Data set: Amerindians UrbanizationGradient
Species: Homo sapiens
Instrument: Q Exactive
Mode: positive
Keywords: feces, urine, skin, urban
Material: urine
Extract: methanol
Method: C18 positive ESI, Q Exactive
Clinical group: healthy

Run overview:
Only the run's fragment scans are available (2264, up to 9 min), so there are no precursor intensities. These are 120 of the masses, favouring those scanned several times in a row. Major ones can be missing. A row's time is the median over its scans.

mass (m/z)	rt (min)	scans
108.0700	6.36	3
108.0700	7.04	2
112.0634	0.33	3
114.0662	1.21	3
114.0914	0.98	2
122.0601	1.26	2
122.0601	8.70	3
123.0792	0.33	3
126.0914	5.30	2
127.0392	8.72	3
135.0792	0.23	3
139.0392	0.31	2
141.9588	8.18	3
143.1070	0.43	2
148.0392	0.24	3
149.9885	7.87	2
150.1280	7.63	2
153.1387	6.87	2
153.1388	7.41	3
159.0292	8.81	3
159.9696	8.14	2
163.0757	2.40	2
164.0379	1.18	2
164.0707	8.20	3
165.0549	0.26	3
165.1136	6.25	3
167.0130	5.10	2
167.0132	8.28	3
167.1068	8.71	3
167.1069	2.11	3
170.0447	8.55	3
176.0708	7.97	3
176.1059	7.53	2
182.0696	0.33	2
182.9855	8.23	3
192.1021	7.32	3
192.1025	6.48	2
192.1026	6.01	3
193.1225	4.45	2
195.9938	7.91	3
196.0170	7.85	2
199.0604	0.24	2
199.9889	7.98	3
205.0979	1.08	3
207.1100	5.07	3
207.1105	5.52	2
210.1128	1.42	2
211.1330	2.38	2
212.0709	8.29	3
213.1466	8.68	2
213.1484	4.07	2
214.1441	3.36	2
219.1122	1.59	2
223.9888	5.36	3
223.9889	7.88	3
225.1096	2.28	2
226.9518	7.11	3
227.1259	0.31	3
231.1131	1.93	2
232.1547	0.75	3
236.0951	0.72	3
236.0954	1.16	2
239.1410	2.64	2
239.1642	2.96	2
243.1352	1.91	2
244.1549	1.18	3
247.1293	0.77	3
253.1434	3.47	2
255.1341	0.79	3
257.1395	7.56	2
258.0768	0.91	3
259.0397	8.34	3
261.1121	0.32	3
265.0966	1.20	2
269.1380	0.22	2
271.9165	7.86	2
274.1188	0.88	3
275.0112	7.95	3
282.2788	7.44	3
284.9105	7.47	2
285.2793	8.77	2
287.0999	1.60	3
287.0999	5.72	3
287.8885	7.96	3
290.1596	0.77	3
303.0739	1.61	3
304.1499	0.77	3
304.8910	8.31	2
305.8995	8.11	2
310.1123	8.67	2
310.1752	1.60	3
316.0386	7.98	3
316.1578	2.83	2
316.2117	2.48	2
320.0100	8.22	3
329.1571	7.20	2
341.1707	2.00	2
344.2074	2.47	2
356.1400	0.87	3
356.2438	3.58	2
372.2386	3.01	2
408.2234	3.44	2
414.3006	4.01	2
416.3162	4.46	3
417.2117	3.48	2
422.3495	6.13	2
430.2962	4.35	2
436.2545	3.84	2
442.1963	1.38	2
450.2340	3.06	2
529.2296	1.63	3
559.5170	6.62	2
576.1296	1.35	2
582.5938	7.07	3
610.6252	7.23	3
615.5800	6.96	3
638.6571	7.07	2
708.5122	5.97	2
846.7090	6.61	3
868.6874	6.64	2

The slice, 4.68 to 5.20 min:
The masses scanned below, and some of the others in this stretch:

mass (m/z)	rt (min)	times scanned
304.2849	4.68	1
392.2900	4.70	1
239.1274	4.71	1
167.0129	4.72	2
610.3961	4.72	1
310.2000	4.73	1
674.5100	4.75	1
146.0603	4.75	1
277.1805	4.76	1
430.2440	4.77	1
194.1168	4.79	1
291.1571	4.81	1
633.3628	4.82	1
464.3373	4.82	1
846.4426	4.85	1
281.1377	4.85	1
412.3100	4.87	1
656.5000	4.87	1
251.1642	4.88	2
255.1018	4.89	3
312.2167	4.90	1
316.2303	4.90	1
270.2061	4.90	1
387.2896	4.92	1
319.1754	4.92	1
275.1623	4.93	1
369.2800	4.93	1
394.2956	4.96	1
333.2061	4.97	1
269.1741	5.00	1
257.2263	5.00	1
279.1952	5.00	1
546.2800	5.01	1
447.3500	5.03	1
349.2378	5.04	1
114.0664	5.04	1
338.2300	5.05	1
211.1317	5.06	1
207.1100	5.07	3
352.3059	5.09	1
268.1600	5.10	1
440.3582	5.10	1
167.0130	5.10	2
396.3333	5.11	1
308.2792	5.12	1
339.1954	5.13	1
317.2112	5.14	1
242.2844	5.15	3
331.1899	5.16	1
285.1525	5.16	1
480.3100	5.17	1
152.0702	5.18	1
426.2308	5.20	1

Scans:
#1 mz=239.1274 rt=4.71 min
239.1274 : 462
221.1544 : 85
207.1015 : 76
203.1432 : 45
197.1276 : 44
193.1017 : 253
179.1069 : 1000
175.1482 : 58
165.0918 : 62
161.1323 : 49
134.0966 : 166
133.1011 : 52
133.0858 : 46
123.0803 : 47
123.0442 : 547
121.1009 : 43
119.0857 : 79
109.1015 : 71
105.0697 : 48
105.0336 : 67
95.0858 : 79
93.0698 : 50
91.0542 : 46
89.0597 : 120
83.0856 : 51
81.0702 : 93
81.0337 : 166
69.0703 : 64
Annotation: C13H19O4+; most likely C13H18O4 as [M+H]+. No structure assigned.
Peak assignments:
m/z 69.0703 C5H9+
m/z 81.0337 C5H5O+
m/z 81.0702 C6H9+
m/z 83.0856 C6H11+
m/z 89.0597 C4H9O2+
m/z 91.0542 C7H7+
m/z 93.0698 C7H9+
m/z 95.0858 C7H11+
m/z 105.0336 C7H5O+
m/z 105.0697 C8H9+
m/z 109.1015 C8H13+
m/z 119.0857 C9H11+
m/z 121.1009 C9H13+
m/z 123.0442 C7H7O2+
m/z 123.0803 C8H11O+
m/z 133.0858 C6H13O3+
m/z 133.1011 C10H13+
m/z 161.1323 C12H17+
m/z 165.0918 C10H13O2+
m/z 179.1069 C11H15O2+
m/z 207.1015 C12H15O3+
m/z 239.1274 C13H19O4+ (precursor)

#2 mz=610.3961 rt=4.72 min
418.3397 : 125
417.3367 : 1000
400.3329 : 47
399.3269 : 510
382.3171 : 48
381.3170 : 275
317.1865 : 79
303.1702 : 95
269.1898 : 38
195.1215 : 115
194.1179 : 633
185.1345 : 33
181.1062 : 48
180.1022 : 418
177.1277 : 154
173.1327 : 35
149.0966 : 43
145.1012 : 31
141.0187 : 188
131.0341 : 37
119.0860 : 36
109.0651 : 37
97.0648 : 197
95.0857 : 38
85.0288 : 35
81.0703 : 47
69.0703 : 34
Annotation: Composition C33H56NO9+; not identified further. Class: Steroids and steroid derivatives.
Peak assignments:
m/z 81.0703 C6H9+
m/z 97.0648 C6H9O+
m/z 141.0187 C6H5O4+
m/z 149.0966 C10H13O+
m/z 177.1277 C12H17O+
m/z 180.1022 C10H14NO2+
m/z 194.1179 C11H16NO2+
m/z 381.3170 C27H41O+
m/z 399.3269 C27H43O2+
m/z 417.3367 C27H45O3+

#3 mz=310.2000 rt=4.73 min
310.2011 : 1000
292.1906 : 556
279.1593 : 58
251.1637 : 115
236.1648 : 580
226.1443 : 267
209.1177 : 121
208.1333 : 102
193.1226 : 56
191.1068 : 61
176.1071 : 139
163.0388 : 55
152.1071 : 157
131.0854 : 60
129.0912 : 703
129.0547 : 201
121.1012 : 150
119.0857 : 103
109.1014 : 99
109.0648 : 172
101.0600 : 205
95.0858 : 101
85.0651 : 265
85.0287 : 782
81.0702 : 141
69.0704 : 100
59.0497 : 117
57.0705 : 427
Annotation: [M+H]+ of CAR 10:3, C17H27NO4 (rule-based lipid annotation).
Peak assignments:
m/z 57.0705 C4H9+
m/z 59.0497 C3H7O+
m/z 69.0704 C5H9+
m/z 81.0702 C6H9+
m/z 85.0287 C4H5O2+
m/z 85.0651 C5H9O+
m/z 95.0858 C7H11+
m/z 101.0600 C5H9O2+
m/z 109.0648 C7H9O+
m/z 109.1014 C8H13+
m/z 119.0857 C9H11+
m/z 121.1012 C9H13+
m/z 129.0547 C6H9O3+
m/z 129.0912 C7H13O2+
m/z 131.0854 C10H11+
m/z 152.1071 C9H14NO+
m/z 163.0388 C9H7O3+
m/z 176.1071 C11H14NO+
m/z 191.1068 C12H15O2+
m/z 193.1226 C12H17O2+
m/z 208.1333 C12H18NO2+
m/z 209.1177 C12H17O3+
m/z 226.1443 C12H20NO3+
m/z 236.1648 C14H22NO2+
m/z 251.1637 C15H23O3+
m/z 279.1593 C16H23O4+
m/z 292.1906 C17H26NO3+
m/z 310.2011 C17H28NO4+ (precursor)

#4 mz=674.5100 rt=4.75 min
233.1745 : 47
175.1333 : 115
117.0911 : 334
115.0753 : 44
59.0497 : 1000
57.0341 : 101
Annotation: [M+NH4]+ of C33H68O12: PPG (11), CC(O)COC(C)COC(C)COC(C)COC(C)COC(C)COC(C)COC(C)COC(C)COC(C)COC(C)CO.
Peak assignments:
m/z 57.0341 C3H5O+
m/z 59.0497 C3H7O+
m/z 115.0753 C6H11O2+
m/z 117.0911 C6H13O2+
m/z 175.1333 C9H19O3+
m/z 233.1745 C12H25O4+
Candidates for C33H68O12 [M+NH4]+, with the chance of each:
0.94 PPG (11), CC(O)COC(C)COC(C)COC(C)COC(C)COC(C)COC(C)COC(C)COC(C)COC(C)COC(C)CO
0.06 not listed

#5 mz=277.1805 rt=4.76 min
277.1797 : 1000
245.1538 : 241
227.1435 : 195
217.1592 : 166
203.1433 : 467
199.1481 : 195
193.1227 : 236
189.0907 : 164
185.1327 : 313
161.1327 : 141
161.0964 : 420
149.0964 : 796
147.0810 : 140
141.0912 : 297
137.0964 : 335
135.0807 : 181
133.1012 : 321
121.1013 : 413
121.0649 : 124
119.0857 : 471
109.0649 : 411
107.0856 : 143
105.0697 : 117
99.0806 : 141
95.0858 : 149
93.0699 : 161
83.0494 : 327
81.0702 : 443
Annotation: Composition C17H25O3+; not identified further.
Peak assignments:
m/z 81.0702 C6H9+
m/z 83.0494 C5H7O+
m/z 93.0699 C7H9+
m/z 95.0858 C7H11+
m/z 99.0806 C6H11O+
m/z 105.0697 C8H9+
m/z 107.0856 C8H11+
m/z 109.0649 C7H9O+
m/z 119.0857 C9H11+
m/z 121.0649 C8H9O+
m/z 121.1013 C9H13+
m/z 133.1012 C10H13+
m/z 135.0807 C9H11O+
m/z 137.0964 C9H13O+
m/z 141.0912 C8H13O2+
m/z 147.0810 C10H11O+
m/z 149.0964 C10H13O+
m/z 161.0964 C11H13O+
m/z 161.1327 C12H17+
m/z 185.1327 C14H17+
m/z 189.0907 C12H13O2+
m/z 193.1227 C12H17O2+
m/z 199.1481 C15H19+
m/z 203.1433 C14H19O+
m/z 217.1592 C15H21O+
m/z 227.1435 C16H19O+
m/z 245.1538 C16H21O2+
m/z 277.1797 C17H25O3+ (precursor)

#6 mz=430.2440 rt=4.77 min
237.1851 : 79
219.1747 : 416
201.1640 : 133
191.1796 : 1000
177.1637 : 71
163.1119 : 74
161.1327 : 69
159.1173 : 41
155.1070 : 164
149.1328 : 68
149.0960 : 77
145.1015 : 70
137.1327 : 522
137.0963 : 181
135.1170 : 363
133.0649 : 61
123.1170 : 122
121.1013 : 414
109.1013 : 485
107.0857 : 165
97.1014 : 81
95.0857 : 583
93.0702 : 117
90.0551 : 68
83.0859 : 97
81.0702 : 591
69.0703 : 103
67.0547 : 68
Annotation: C21H36NO8+; most likely C21H32O8 as [M+NH4]+. No structure assigned.
Peak assignments:
m/z 67.0547 C5H7+
m/z 69.0703 C5H9+
m/z 81.0702 C6H9+
m/z 83.0859 C6H11+
m/z 93.0702 C7H9+
m/z 95.0857 C7H11+
m/z 97.1014 C7H13+
m/z 107.0857 C8H11+
m/z 109.1013 C8H13+
m/z 121.1013 C9H13+
m/z 123.1170 C9H15+
m/z 133.0649 C9H9O+
m/z 135.1170 C10H15+
m/z 137.0963 C9H13O+
m/z 137.1327 C10H17+
m/z 145.1015 C11H13+
m/z 149.0960 C10H13O+
m/z 149.1328 C11H17+
m/z 155.1070 C9H15O2+
m/z 159.1173 C12H15+
m/z 161.1327 C12H17+
m/z 163.1119 C11H15O+
m/z 177.1637 C13H21+
m/z 191.1796 C14H23+
m/z 201.1640 C15H21+
m/z 219.1747 C15H23O+
m/z 237.1851 C15H25O2+

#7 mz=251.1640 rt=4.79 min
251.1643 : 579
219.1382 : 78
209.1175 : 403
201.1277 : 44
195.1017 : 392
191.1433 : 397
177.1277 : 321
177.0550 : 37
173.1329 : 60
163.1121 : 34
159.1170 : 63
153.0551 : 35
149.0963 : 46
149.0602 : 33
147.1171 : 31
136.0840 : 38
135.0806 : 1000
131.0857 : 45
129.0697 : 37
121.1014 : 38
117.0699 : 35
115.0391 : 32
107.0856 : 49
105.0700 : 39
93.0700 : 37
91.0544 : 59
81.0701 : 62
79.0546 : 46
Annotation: C15H23O3+; most likely C15H22O3 as [M+H]+. No structure assigned.
Peak assignments:
m/z 79.0546 C6H7+
m/z 81.0701 C6H9+
m/z 91.0544 C7H7+
m/z 107.0856 C8H11+
m/z 131.0857 C10H11+
m/z 135.0806 C9H11O+
m/z 149.0963 C10H13O+
m/z 159.1170 C12H15+
m/z 173.1329 C13H17+
m/z 177.1277 C12H17O+
m/z 191.1433 C13H19O+
m/z 195.1017 C11H15O3+
m/z 201.1277 C14H17O+
m/z 209.1175 C12H17O3+
m/z 219.1382 C14H19O2+
m/z 251.1643 C15H23O3+ (precursor)

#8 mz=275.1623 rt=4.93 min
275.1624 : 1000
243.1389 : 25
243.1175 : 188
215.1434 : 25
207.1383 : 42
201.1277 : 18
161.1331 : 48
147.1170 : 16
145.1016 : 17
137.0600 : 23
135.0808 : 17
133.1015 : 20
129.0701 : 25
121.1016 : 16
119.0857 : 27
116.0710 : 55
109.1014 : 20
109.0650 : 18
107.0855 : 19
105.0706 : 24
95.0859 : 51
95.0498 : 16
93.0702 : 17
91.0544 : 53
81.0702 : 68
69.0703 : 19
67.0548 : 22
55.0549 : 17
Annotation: Composition C17H23O3+; not identified further. A better scan would help confirm this.
Peak assignments:
m/z 55.0549 C4H7+
m/z 67.0548 C5H7+
m/z 69.0703 C5H9+
m/z 81.0702 C6H9+
m/z 91.0544 C7H7+
m/z 93.0702 C7H9+
m/z 95.0498 C6H7O+
m/z 95.0859 C7H11+
m/z 105.0706 C8H9+
m/z 107.0855 C8H11+
m/z 109.0650 C7H9O+
m/z 109.1014 C8H13+
m/z 119.0857 C9H11+
m/z 121.1016 C9H13+
m/z 129.0701 C10H9+
m/z 133.1015 C10H13+
m/z 135.0808 C9H11O+
m/z 137.0600 C8H9O2+
m/z 145.1016 C11H13+
m/z 147.1170 C11H15+
m/z 161.1331 C12H17+
m/z 201.1277 C14H17O+
m/z 207.1383 C13H19O2+
m/z 215.1434 C15H19O+
m/z 243.1389 C16H19O2+
m/z 275.1624 C17H23O3+ (precursor)
Candidates, with the chance of each:
0.11 Guignardone H, C=C(C)C1CCC2(C)OC3=C(CC12)C(=O)C(OC)CC3O as [M+H-H2O]+
0.03 COC(=O)C1C(=O)C(CCc2ccccc2)CC1(C)C as [M+H]+
0.86 not listed

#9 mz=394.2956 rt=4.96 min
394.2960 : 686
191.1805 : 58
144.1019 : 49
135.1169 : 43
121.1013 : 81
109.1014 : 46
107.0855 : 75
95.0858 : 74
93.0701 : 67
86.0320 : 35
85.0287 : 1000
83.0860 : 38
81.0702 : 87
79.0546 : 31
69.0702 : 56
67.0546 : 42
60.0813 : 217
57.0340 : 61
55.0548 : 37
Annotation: Composition C23H40NO4+; not identified further. Class: Fatty Acyls.
Peak assignments:
m/z 57.0340 C3H5O+
m/z 60.0813 C3H10N+
m/z 67.0546 C5H7+
m/z 69.0702 C5H9+
m/z 81.0702 C6H9+
m/z 85.0287 C4H5O2+
m/z 93.0701 C7H9+
m/z 95.0858 C7H11+
m/z 107.0855 C8H11+
m/z 109.1014 C8H13+
m/z 121.1013 C9H13+
m/z 135.1169 C10H15+
m/z 144.1019 C7H14NO2+
m/z 191.1805 C14H23+
m/z 394.2960 C23H40NO4+ (precursor)

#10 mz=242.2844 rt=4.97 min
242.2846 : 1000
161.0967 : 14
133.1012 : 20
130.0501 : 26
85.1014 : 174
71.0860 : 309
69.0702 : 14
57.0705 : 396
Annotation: Composition C16H36N+; not identified further. Class: Organonitrogen compounds.
Peak assignments:
m/z 57.0705 C4H9+
m/z 71.0860 C5H11+
m/z 85.1014 C6H13+
m/z 242.2846 C16H36N+ (precursor)

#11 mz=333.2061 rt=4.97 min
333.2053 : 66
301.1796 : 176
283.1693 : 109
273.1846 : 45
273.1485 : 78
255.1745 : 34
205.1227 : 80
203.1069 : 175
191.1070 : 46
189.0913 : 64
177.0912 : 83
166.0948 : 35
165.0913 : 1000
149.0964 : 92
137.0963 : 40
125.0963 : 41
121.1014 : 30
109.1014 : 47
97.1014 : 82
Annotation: C20H29O4+; most likely C20H28O4 as [M+H]+. No structure assigned.
Peak assignments:
m/z 97.1014 C7H13+
m/z 109.1014 C8H13+
m/z 125.0963 C8H13O+
m/z 137.0963 C9H13O+
m/z 149.0964 C10H13O+
m/z 165.0913 C10H13O2+
m/z 177.0912 C11H13O2+
m/z 189.0913 C12H13O2+
m/z 191.1070 C12H15O2+
m/z 203.1069 C13H15O2+
m/z 205.1227 C13H17O2+
m/z 273.1485 C17H21O3+
m/z 273.1846 C18H25O2+
m/z 283.1693 C19H23O2+
m/z 301.1796 C19H25O3+
m/z 333.2053 C20H29O4+ (precursor)

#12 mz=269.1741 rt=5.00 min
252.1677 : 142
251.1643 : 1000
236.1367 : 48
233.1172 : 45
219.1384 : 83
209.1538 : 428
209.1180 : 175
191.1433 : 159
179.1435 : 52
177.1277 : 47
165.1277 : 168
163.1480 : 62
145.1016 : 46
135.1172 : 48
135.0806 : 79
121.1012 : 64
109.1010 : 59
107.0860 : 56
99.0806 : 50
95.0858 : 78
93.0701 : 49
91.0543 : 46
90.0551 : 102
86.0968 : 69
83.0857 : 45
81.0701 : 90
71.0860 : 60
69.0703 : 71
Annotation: Ion formula probably C15H25O4+.
Peak assignments:
m/z 69.0703 C5H9+
m/z 71.0860 C5H11+
m/z 81.0701 C6H9+
m/z 83.0857 C6H11+
m/z 91.0543 C7H7+
m/z 93.0701 C7H9+
m/z 95.0858 C7H11+
m/z 99.0806 C6H11O+
m/z 107.0860 C8H11+
m/z 109.1010 C8H13+
m/z 121.1012 C9H13+
m/z 135.0806 C9H11O+
m/z 135.1172 C10H15+
m/z 145.1016 C11H13+
m/z 163.1480 C12H19+
m/z 165.1277 C11H17O+
m/z 177.1277 C12H17O+
m/z 179.1435 C12H19O+
m/z 191.1433 C13H19O+
m/z 209.1180 C12H17O3+
m/z 209.1538 C13H21O2+
m/z 219.1384 C14H19O2+
m/z 251.1643 C15H23O3+

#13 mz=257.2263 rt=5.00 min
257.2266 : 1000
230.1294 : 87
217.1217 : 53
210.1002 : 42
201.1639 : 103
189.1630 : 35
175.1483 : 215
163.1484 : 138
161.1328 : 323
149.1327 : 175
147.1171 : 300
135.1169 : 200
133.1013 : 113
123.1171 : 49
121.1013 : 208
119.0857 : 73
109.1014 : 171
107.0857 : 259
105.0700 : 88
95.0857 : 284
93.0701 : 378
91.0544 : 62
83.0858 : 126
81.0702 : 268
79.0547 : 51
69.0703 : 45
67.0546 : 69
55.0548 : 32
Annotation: Composition C19H29+; not identified further. Class: Steroids and steroid derivatives.
Peak assignments:
m/z 55.0548 C4H7+
m/z 67.0546 C5H7+
m/z 69.0703 C5H9+
m/z 79.0547 C6H7+
m/z 81.0702 C6H9+
m/z 83.0858 C6H11+
m/z 91.0544 C7H7+
m/z 93.0701 C7H9+
m/z 95.0857 C7H11+
m/z 105.0700 C8H9+
m/z 107.0857 C8H11+
m/z 109.1014 C8H13+
m/z 119.0857 C9H11+
m/z 121.1013 C9H13+
m/z 123.1171 C9H15+
m/z 133.1013 C10H13+
m/z 135.1169 C10H15+
m/z 147.1171 C11H15+
m/z 149.1327 C11H17+
m/z 161.1328 C12H17+
m/z 163.1484 C12H19+
m/z 175.1483 C13H19+
m/z 189.1630 C14H21+
m/z 201.1639 C15H21+
m/z 257.2266 C19H29+ (precursor)
Candidates, with the chance of each:
0.08 Androstane-3,17-diol, CC12CCC3C(CCC4CC(O)CCC43C)C1CCC2O as [M+H-2H2O]+
0.08 CC12CCCC1C1CC=C3CC(O)CCC3(C)C1CC2 as [M+H-H2O]+
0.08 CC12CCCC=C1CCC1C2CCC2(C)C(O)CCC12 as [M+H-H2O]+
0.76 not listed

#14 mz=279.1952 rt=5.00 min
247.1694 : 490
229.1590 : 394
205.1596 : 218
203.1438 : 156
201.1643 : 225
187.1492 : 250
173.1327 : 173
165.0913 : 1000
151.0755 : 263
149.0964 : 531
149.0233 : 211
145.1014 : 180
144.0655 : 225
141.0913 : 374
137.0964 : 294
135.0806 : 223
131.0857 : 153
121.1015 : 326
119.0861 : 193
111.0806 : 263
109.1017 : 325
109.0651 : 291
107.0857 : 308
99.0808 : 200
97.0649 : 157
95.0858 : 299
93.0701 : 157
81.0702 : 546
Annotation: Composition C17H27O3+; not identified further.
Peak assignments:
m/z 81.0702 C6H9+
m/z 93.0701 C7H9+
m/z 95.0858 C7H11+
m/z 97.0649 C6H9O+
m/z 99.0808 C6H11O+
m/z 107.0857 C8H11+
m/z 109.0651 C7H9O+
m/z 109.1017 C8H13+
m/z 111.0806 C7H11O+
m/z 119.0861 C9H11+
m/z 121.1015 C9H13+
m/z 131.0857 C10H11+
m/z 135.0806 C9H11O+
m/z 137.0964 C9H13O+
m/z 141.0913 C8H13O2+
m/z 145.1014 C11H13+
m/z 149.0964 C10H13O+
m/z 151.0755 C9H11O2+
m/z 165.0913 C10H13O2+
m/z 173.1327 C13H17+
m/z 187.1492 C14H19+
m/z 201.1643 C15H21+
m/z 203.1438 C14H19O+
m/z 205.1596 C14H21O+
m/z 229.1590 C16H21O+
m/z 247.1694 C16H23O2+

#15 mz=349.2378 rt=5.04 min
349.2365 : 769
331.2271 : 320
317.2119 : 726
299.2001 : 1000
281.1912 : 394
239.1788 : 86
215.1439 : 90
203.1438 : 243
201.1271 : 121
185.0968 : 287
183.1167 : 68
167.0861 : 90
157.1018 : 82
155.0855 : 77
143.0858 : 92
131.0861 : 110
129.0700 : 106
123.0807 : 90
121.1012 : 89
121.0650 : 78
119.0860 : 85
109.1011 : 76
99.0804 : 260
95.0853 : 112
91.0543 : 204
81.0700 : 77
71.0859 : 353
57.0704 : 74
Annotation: C21H33O4+; most likely C21H32O4 as [M+H]+. No structure assigned.
Peak assignments:
m/z 57.0704 C4H9+
m/z 71.0859 C5H11+
m/z 81.0700 C6H9+
m/z 91.0543 C7H7+
m/z 95.0853 C7H11+
m/z 99.0804 C6H11O+
m/z 109.1011 C8H13+
m/z 119.0860 C9H11+
m/z 121.0650 C8H9O+
m/z 121.1012 C9H13+
m/z 123.0807 C8H11O+
m/z 129.0700 C10H9+
m/z 131.0861 C10H11+
m/z 143.0858 C11H11+
m/z 155.0855 C12H11+
m/z 157.1018 C12H13+
m/z 167.0861 C13H11+
m/z 183.1167 C14H15+
m/z 185.0968 C13H13O+
m/z 201.1271 C14H17O+
m/z 203.1438 C14H19O+
m/z 215.1439 C15H19O+
m/z 239.1788 C18H23+
m/z 281.1912 C20H25O+
m/z 299.2001 C20H27O2+
m/z 317.2119 C20H29O3+
m/z 331.2271 C21H31O3+
m/z 349.2365 C21H33O4+ (precursor)

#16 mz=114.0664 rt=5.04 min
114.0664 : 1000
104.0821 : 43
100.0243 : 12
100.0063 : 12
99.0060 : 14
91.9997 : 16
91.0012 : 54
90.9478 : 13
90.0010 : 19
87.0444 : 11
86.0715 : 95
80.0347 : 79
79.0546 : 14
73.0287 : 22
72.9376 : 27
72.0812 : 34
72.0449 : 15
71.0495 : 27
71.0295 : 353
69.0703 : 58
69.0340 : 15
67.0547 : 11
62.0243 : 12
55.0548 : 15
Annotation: Ion formula probably C4H8N3O+.

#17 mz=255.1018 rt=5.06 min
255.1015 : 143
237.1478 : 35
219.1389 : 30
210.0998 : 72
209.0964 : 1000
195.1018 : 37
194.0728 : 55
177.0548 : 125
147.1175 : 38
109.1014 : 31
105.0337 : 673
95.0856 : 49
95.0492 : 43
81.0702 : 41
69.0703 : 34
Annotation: [M+H]+ of C16H14O3. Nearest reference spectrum Ketoprofen, CC(C(=O)O)c1cccc(C(=O)c2ccccc2)c1; the fit is partial, so an isomer is as likely. Belongs to Benzene and substituted derivatives.
Peak assignments:
m/z 105.0337 C7H5O+
m/z 177.0548 C10H9O3+
m/z 209.0964 C15H13O+
m/z 255.1015 C16H15O3+ (precursor)

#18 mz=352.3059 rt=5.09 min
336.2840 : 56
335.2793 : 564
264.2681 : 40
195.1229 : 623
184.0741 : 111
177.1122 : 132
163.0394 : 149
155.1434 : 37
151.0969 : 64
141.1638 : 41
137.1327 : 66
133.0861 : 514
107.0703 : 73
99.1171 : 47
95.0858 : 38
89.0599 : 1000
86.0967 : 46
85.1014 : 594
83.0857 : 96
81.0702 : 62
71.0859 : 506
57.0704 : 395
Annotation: C18H42NO5+; most likely C18H38O5 as [M+NH4]+. No structure assigned. Class: Organooxygen compounds.
Peak assignments:
m/z 57.0704 C4H9+
m/z 71.0859 C5H11+
m/z 81.0702 C6H9+
m/z 83.0857 C6H11+
m/z 85.1014 C6H13+
m/z 99.1171 C7H15+
m/z 107.0703 C4H11O3+
m/z 137.1327 C10H17+
m/z 141.1638 C10H21+
m/z 151.0969 C6H15O4+
m/z 195.1229 C8H19O5+
m/z 335.2793 C18H39O5+
Candidates for C18H38O5 [M+NH4]+, with the chance of each:
0.37 2-[2-[2-(2-decoxyethoxy)ethoxy]ethoxy]ethanol, CCCCCCCCCCOCCOCCOCCOCCO
0.05 2-[2-[2-[2-(8-methylnonoxy)ethoxy]ethoxy]ethoxy]ethanol, CC(C)CCCCCCCOCCOCCOCCOCCO
0.58 not listed

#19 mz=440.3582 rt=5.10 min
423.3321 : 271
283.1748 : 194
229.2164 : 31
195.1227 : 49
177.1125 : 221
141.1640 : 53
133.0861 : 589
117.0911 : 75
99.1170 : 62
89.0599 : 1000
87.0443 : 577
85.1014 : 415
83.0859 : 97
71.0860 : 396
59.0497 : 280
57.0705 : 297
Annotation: C22H50NO7+; most likely C22H46O7 as [M+NH4]+. No structure assigned.
Peak assignments:
m/z 57.0705 C4H9+
m/z 59.0497 C3H7O+
m/z 71.0860 C5H11+
m/z 83.0859 C6H11+
m/z 85.1014 C6H13+
m/z 87.0443 C4H7O2+
m/z 89.0599 C4H9O2+
m/z 99.1170 C7H15+
m/z 117.0911 C6H13O2+
m/z 133.0861 C6H13O3+
m/z 141.1640 C10H21+
m/z 177.1125 C8H17O4+
m/z 195.1227 C8H19O5+
m/z 283.1748 C12H27O7+
m/z 423.3321 C22H47O7+
Candidates for C22H46O7 [M+NH4]+, with the chance of each:
0.44 CCCCCCCCCCOCCOCCOCCOCCOCCOCCO
0.07 CC(C)CCCCCCCOCCOCCOCCOCCOCCOCCO
0.49 not listed

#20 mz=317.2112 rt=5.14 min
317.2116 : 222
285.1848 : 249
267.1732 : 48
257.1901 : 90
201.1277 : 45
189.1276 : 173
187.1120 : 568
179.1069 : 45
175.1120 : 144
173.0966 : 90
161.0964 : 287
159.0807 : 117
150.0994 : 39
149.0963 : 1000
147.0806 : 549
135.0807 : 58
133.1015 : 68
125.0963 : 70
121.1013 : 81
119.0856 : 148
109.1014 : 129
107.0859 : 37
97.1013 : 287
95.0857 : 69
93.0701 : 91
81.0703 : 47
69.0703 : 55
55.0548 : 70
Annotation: Composition C20H29O3+; not identified further.
Peak assignments:
m/z 55.0548 C4H7+
m/z 69.0703 C5H9+
m/z 81.0703 C6H9+
m/z 93.0701 C7H9+
m/z 95.0857 C7H11+
m/z 97.1013 C7H13+
m/z 109.1014 C8H13+
m/z 119.0856 C9H11+
m/z 121.1013 C9H13+
m/z 125.0963 C8H13O+
m/z 133.1015 C10H13+
m/z 135.0807 C9H11O+
m/z 147.0806 C10H11O+
m/z 149.0963 C10H13O+
m/z 159.0807 C11H11O+
m/z 161.0964 C11H13O+
m/z 173.0966 C12H13O+
m/z 175.1120 C12H15O+
m/z 179.1069 C11H15O2+
m/z 187.1120 C13H15O+
m/z 189.1276 C13H17O+
m/z 201.1277 C14H17O+
m/z 257.1901 C18H25O+
m/z 267.1732 C19H23O+
m/z 285.1848 C19H25O2+
m/z 317.2116 C20H29O3+ (precursor)

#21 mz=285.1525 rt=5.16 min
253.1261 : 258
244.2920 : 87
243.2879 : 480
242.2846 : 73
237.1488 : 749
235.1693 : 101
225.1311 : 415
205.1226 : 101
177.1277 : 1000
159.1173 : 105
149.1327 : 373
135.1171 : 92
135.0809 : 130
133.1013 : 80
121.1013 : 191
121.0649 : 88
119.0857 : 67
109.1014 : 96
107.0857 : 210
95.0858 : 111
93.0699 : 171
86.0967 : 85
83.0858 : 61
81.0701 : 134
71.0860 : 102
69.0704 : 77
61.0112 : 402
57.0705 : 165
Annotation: Precursor loses CH4O to 253.1261, CH4S to 237.1488, C2H4O2 to 225.1311. Low-mass fragments fit 149.1327 C11H17+, 135.1171 C10H15+, 133.1013 C10H13+, 121.1013 C9H13+, 119.0857 C9H11+, 109.1014 C8H13+, 107.0857 C8H11+, 95.0858 C7H11+, 93.0699 C7H9+, 86.0967 C5H12N+, 83.0858 C6H11+, 81.0701 C6H9+, 71.0860 C5H11+, 69.0704 C5H9+, 57.0705 C4H9+.

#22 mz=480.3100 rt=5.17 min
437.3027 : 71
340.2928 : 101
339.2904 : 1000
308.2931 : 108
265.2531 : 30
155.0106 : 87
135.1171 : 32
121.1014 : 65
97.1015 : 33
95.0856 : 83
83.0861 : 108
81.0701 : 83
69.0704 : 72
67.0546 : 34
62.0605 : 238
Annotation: Fragments are those of a lysophosphatidylethanolamine. Mass fits LPE 18:1, C23H46NO7P, as [M+H]+.
Peak assignments:
m/z 62.0605 C2H8NO+
m/z 69.0704 C5H9+
m/z 81.0701 C6H9+
m/z 83.0861 C6H11+
m/z 95.0856 C7H11+
m/z 121.1014 C9H13+
m/z 155.0106 C3H8O5P+
m/z 308.2931 C20H38NO+
m/z 339.2904 C21H39O3+
m/z 437.3027 C22H46O6P+

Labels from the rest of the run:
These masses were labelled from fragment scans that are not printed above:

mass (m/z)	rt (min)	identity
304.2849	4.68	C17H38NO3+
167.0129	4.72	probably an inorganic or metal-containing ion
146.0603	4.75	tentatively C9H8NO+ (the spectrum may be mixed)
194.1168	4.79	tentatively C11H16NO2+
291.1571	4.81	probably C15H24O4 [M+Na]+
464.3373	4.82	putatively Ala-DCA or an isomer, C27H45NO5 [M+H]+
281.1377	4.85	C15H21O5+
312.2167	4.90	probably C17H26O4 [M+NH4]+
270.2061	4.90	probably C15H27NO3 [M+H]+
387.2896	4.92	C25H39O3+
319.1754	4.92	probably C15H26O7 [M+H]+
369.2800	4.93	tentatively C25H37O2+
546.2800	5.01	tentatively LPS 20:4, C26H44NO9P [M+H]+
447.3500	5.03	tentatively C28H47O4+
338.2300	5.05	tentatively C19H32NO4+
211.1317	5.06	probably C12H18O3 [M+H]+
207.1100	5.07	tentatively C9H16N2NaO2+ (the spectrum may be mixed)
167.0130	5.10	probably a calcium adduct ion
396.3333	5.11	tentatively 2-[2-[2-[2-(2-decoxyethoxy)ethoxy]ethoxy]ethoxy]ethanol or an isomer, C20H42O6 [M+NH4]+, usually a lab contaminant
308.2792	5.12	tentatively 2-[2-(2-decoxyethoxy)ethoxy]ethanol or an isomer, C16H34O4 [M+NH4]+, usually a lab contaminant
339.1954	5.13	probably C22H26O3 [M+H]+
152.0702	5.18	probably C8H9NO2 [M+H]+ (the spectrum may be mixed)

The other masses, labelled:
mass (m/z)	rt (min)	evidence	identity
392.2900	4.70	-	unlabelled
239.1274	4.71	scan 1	probably C13H18O4 [M+H]+
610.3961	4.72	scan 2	C33H56NO9+
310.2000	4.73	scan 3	CAR 10:3, C17H27NO4 [M+H]+
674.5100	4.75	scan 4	PPG (11), C33H68O12 [M+NH4]+, usually a lab contaminant
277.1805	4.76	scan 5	C17H25O3+
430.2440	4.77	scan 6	probably C21H32O8 [M+NH4]+
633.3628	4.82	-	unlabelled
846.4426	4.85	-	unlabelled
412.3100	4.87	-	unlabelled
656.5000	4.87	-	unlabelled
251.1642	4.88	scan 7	probably C15H22O3 [M+H]+
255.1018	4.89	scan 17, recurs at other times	tentatively Ketoprofen or an isomer, C16H14O3 [M+H]+ (perhaps background, or a peak's tail)
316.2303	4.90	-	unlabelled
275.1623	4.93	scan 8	probably C17H23O3+
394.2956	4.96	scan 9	C23H40NO4+
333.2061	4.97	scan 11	probably C20H28O4 [M+H]+
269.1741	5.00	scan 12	tentatively C15H25O4+
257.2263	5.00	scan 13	C19H29+
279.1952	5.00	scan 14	C17H27O3+
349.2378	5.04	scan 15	probably C21H32O4 [M+H]+
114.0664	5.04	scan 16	tentatively C4H8N3O+
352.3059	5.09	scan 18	probably C18H38O5 [M+NH4]+
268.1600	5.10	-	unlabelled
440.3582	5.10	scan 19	probably C22H46O7 [M+NH4]+
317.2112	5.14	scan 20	C20H29O3+
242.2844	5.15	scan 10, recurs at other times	C16H36N+ (perhaps background, or a peak's tail)
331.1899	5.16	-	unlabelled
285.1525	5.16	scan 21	unlabelled
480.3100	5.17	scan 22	LPE 18:1, C23H46NO7P [M+H]+
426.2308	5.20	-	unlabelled